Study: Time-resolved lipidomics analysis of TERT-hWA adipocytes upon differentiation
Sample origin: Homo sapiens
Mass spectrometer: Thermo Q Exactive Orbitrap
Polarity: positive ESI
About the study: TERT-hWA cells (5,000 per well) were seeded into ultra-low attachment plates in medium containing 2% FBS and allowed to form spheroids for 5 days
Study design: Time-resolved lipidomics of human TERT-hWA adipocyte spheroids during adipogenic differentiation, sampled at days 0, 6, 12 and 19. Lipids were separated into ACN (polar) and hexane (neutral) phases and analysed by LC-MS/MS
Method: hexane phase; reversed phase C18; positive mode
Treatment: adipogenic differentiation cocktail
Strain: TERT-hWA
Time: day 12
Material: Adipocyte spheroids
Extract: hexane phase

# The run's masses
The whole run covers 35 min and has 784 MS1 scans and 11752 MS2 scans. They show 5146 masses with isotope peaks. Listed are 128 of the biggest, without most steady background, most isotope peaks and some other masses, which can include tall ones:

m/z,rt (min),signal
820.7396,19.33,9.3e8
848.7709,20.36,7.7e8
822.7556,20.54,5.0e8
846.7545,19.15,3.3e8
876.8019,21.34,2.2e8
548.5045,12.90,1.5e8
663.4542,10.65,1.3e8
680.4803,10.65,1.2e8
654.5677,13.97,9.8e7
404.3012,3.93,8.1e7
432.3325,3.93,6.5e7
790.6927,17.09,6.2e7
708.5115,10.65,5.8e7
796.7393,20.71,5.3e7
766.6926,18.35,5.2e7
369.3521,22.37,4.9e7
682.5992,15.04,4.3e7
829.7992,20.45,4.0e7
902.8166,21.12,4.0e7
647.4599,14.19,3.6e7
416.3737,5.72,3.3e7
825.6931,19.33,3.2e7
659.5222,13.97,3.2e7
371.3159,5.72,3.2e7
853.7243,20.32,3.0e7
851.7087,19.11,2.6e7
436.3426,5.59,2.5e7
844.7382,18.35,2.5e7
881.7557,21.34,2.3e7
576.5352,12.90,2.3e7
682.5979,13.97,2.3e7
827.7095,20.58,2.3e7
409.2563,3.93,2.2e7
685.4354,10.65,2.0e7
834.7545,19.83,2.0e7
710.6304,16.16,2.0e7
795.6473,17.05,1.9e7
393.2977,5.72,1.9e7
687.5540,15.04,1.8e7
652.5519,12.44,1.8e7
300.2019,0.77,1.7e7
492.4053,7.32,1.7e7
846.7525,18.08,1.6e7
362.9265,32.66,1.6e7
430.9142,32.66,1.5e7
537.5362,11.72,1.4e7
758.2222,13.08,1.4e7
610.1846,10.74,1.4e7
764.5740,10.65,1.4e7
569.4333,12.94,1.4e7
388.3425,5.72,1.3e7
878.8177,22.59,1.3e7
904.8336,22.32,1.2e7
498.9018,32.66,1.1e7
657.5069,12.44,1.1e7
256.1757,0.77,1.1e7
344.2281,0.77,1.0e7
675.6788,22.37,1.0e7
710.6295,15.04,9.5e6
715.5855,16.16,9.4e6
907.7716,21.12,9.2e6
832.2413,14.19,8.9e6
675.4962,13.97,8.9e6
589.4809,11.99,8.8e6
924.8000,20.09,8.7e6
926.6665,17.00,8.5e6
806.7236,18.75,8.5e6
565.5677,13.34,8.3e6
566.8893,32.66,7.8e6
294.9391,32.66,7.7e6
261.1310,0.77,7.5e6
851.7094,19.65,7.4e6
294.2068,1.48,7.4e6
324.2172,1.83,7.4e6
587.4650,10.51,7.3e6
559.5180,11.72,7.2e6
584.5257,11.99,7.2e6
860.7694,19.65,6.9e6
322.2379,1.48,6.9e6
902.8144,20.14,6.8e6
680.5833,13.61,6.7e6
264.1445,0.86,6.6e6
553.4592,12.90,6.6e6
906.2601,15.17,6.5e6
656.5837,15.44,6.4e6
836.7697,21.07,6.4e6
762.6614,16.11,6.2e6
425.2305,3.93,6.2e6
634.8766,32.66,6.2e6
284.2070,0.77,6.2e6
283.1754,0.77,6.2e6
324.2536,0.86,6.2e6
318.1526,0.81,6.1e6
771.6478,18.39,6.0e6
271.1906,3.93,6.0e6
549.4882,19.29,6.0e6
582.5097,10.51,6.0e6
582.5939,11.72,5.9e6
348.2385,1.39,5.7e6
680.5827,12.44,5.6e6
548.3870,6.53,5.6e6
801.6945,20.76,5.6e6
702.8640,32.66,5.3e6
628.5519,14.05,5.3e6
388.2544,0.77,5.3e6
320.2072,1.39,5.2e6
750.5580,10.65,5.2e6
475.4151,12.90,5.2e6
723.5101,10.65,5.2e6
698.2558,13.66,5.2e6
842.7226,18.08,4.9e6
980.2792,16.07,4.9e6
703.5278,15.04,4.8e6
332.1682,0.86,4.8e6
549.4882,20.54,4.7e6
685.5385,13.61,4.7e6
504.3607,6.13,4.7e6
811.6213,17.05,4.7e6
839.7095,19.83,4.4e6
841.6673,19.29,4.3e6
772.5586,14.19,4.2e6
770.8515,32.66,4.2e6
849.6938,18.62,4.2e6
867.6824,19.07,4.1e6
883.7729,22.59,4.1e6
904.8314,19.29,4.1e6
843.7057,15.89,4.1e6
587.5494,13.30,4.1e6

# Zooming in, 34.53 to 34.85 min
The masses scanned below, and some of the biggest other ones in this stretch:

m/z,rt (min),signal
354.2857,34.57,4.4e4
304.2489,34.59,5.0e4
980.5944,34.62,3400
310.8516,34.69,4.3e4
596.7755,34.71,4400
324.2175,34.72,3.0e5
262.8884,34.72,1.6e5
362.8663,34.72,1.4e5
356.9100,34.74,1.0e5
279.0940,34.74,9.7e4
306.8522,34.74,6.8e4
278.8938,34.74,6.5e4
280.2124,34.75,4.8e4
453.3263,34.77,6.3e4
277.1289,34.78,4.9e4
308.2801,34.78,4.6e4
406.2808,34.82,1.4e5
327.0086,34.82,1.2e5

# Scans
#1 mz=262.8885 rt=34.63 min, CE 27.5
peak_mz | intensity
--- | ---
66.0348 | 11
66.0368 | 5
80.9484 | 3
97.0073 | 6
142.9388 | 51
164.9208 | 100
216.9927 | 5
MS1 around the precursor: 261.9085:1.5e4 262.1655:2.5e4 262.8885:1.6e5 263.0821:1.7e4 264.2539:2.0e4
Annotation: Likely inorganic or metal-containing ion.

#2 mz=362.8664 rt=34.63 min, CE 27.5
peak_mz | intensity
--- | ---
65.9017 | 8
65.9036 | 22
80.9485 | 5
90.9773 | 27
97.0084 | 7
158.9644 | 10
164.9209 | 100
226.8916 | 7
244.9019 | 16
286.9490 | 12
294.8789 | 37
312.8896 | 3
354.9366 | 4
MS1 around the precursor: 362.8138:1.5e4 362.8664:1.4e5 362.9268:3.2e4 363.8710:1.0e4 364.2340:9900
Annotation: Likely inorganic or metal-containing ion.

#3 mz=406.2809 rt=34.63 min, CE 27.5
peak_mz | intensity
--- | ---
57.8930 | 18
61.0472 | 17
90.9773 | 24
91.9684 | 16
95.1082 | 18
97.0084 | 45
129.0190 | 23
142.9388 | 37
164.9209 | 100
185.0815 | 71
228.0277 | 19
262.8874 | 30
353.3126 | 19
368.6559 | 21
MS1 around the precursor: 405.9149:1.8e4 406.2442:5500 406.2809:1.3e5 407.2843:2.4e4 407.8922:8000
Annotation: Ion formula probably C20H40NO7+. The call may need more than this one scan. Some main peaks are unassigned, so the spectrum may be mixed.

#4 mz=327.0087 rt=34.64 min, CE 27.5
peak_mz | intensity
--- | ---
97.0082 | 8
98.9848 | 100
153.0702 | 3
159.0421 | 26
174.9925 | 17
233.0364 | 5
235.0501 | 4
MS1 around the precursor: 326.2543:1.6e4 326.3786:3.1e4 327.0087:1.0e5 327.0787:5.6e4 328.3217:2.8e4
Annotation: Ion formula probably C9H19Cl3O4P+.

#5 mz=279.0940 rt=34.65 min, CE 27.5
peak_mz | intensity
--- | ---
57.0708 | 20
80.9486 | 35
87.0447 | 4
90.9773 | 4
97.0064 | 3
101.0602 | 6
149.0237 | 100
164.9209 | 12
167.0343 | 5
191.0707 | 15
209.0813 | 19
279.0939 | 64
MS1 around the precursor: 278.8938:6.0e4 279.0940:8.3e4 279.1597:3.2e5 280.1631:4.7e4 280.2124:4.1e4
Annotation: Ion formula probably C18H16OP+. Some main peaks are unassigned, so the spectrum may be mixed. The spectrum may be mixed.

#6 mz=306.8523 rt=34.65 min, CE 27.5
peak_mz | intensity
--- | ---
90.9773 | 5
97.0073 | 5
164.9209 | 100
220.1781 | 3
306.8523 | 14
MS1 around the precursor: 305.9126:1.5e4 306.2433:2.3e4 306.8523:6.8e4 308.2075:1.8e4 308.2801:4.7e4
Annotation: Likely inorganic or metal-containing ion.

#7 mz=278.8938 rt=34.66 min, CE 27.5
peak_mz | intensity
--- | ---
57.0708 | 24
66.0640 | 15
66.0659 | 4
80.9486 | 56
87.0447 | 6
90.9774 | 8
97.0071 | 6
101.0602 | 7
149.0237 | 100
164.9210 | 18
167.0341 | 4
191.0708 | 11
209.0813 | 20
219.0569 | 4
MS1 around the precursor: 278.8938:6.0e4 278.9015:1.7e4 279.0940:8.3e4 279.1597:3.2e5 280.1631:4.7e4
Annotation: Unassigned. The spectrum may be mixed.

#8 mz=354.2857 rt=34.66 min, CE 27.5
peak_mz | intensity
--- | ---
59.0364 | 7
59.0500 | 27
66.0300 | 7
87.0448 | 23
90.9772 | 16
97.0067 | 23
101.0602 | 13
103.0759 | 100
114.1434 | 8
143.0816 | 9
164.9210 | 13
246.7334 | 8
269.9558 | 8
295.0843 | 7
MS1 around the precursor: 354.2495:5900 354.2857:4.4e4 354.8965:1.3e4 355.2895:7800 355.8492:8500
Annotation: [M+NH4]+ of C17H36O6; best candidate, uncertain: CCCCOCCOCCOCOCCOCCOCCCC. A better scan would help confirm this.
Candidates for C17H36O6 [M+NH4]+, with the chance of each: CCCCOCCOCCOCOCCOCCOCCCC 0.56; other 0.44
Peak assignments: 103.0759 C5H11O2+; 101.0602 C5H9O2+; 87.0448 C4H7O2+; 59.0500 C3H7O+

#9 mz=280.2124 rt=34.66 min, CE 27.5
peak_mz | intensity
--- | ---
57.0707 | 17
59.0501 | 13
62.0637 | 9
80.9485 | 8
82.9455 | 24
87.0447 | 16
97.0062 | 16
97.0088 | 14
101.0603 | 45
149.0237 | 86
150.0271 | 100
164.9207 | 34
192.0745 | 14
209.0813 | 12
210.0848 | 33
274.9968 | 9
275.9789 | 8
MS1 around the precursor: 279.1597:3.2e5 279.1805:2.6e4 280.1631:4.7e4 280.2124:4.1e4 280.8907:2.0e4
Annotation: Ion formula probably C13H30NO5+. The spectrum may be mixed.

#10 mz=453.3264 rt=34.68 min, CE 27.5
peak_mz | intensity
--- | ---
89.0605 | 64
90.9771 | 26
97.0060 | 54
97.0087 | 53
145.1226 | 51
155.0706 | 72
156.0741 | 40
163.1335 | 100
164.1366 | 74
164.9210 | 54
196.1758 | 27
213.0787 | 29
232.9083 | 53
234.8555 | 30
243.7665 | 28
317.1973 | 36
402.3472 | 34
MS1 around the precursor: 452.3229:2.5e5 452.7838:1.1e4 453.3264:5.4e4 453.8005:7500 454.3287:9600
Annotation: Ion formula C22H46NO8+; adduct and structure open. The selected precursor is its M+1 isotope peak.

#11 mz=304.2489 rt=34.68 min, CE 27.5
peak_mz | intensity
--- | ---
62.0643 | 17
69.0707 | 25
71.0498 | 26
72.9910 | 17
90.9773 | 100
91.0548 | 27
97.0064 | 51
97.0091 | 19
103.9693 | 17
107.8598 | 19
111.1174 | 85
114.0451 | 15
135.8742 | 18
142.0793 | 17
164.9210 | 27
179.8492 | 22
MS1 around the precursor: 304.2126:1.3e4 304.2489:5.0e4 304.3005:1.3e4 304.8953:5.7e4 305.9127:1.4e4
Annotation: Ion formula probably C16H34NO4+. A better scan would help confirm this. Some main peaks are unassigned, so the spectrum may be mixed. The spectrum may be mixed.

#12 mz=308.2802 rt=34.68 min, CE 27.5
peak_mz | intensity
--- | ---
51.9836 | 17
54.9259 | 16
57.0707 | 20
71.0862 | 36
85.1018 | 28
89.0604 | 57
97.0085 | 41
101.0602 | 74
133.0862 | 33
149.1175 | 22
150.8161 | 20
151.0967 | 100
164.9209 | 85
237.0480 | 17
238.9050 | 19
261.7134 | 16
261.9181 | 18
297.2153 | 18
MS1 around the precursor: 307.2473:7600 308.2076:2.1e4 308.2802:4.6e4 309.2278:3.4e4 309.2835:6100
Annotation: Likely formula C16H34O4 ([M+NH4]+, ion C16H38NO4+). Likely class: Organooxygen compounds. The spectrum may be mixed.
Candidates for C16H34O4 [M+NH4]+, with the chance of each: 2-[2-(2-decoxyethoxy)ethoxy]ethanol, CCCCCCCCCCOCCOCCOCCO 0.21; 2-[2-(2-decan-2-yloxyethoxy)ethoxy]ethanol, CCCCCCCCC(C)OCCOCCOCCO 0.16; 2-[2-[2-(3-methylnonoxy)ethoxy]ethoxy]ethanol, CCCCCCC(C)CCOCCOCCOCCO 0.03; 2-[2-(2-decan-3-yloxyethoxy)ethoxy]ethanol, CCCCCCCC(CC)OCCOCCOCCO 0.03; other 0.57
Peak assignments: 151.0967 C6H15O4+; 149.1175 C7H17O3+; 101.0602 C5H9O2+; 85.1018 C6H13+; 71.0862 C5H11+; 57.0707 C4H9+

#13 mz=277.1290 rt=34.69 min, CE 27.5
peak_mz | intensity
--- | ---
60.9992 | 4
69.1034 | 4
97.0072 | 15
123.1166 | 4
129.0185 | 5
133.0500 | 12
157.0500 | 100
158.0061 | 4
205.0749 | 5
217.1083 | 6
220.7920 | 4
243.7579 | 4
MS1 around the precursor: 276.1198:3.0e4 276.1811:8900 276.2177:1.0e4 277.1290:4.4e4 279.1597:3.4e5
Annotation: [M+H]+ of C12H20O7, probably Triethyl citrate, CCOC(=O)CC(O)(CC(=O)OCC)C(=O)OCC. Likely class: Carboxylic acids and derivatives.
Candidates for C12H20O7 [M+H]+, with the chance of each: Triethyl citrate, CCOC(=O)CC(O)(CC(=O)OCC)C(=O)OCC 0.84; other 0.16
Peak assignments: 217.1083 C10H17O5+; 157.0500 C7H9O4+; 133.0500 C5H9O4+; 129.0185 C5H5O4+; 123.1166 C9H15+

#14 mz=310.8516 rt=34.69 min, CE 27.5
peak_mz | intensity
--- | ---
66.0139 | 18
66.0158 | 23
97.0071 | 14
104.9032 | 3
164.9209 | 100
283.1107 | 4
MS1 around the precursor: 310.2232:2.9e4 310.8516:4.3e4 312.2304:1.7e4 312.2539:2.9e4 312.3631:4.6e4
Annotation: Likely inorganic or metal-containing ion. A better scan would help confirm this.

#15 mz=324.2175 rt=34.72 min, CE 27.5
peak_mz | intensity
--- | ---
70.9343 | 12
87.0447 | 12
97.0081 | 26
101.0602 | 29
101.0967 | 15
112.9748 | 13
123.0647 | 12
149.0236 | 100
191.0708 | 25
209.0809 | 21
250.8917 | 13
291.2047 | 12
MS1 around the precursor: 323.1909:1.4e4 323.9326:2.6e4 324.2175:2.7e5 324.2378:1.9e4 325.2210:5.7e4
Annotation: Likely formula C18H26O4 ([M+NH4]+, ion C18H30NO4+). Likely class: Benzene and substituted derivatives. A better scan would help confirm this.
Peak assignments: 209.0809 C11H13O4+; 149.0236 C8H5O3+; 101.0967 C6H13O+; 101.0602 C5H9O2+; 87.0447 C4H7O2+

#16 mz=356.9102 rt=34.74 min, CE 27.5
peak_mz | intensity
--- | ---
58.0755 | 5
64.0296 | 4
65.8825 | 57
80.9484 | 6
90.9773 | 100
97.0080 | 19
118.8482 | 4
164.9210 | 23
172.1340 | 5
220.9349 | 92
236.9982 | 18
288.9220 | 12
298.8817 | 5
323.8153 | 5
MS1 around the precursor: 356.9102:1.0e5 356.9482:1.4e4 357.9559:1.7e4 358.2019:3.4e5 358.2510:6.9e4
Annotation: Likely inorganic or metal-containing ion. A better scan would help confirm this.

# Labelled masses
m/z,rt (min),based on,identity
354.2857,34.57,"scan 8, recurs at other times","tentatively CCCCOCCOCCOCOCCOCCOCCCC, C17H36O6 [M+NH4]+, usually a lab contaminant (perhaps background, or a peak's tail)"
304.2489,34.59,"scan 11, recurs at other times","tentatively C16H34NO4+ (the spectrum may be mixed) (perhaps background, or a peak's tail)"
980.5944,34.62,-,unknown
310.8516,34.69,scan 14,probably an inorganic or metal-containing ion
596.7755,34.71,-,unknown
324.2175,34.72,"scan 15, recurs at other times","probably C18H26O4 [M+NH4]+ (perhaps background, or a peak's tail)"
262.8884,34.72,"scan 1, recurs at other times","probably an inorganic or metal-containing ion (perhaps background, or a peak's tail)"
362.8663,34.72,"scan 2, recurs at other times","probably an inorganic or metal-containing ion (perhaps background, or a peak's tail)"
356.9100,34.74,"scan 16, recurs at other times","probably an inorganic or metal-containing ion (perhaps background, or a peak's tail)"
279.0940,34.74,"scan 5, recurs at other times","tentatively C18H16OP+ (the spectrum may be mixed) (perhaps background, or a peak's tail)"
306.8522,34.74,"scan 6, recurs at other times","probably an inorganic or metal-containing ion (perhaps background, or a peak's tail)"
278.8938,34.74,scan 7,unknown
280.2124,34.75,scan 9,tentatively C13H30NO5+ (the spectrum may be mixed)
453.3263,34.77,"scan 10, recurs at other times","perhaps an isotope peak of C22H46NO8+ (perhaps background, or a peak's tail)"
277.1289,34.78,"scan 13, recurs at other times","likely Triethyl citrate, C12H20O7 [M+H]+, usually a lab contaminant (perhaps background, or a peak's tail)"
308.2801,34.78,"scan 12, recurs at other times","probably C16H34O4 [M+NH4]+ (the spectrum may be mixed) (perhaps background, or a peak's tail)"
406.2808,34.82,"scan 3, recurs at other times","tentatively C20H40NO7+ (the spectrum may be mixed) (perhaps background, or a peak's tail)"
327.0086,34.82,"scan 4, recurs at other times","tentatively C9H19Cl3O4P+ (perhaps background, or a peak's tail)"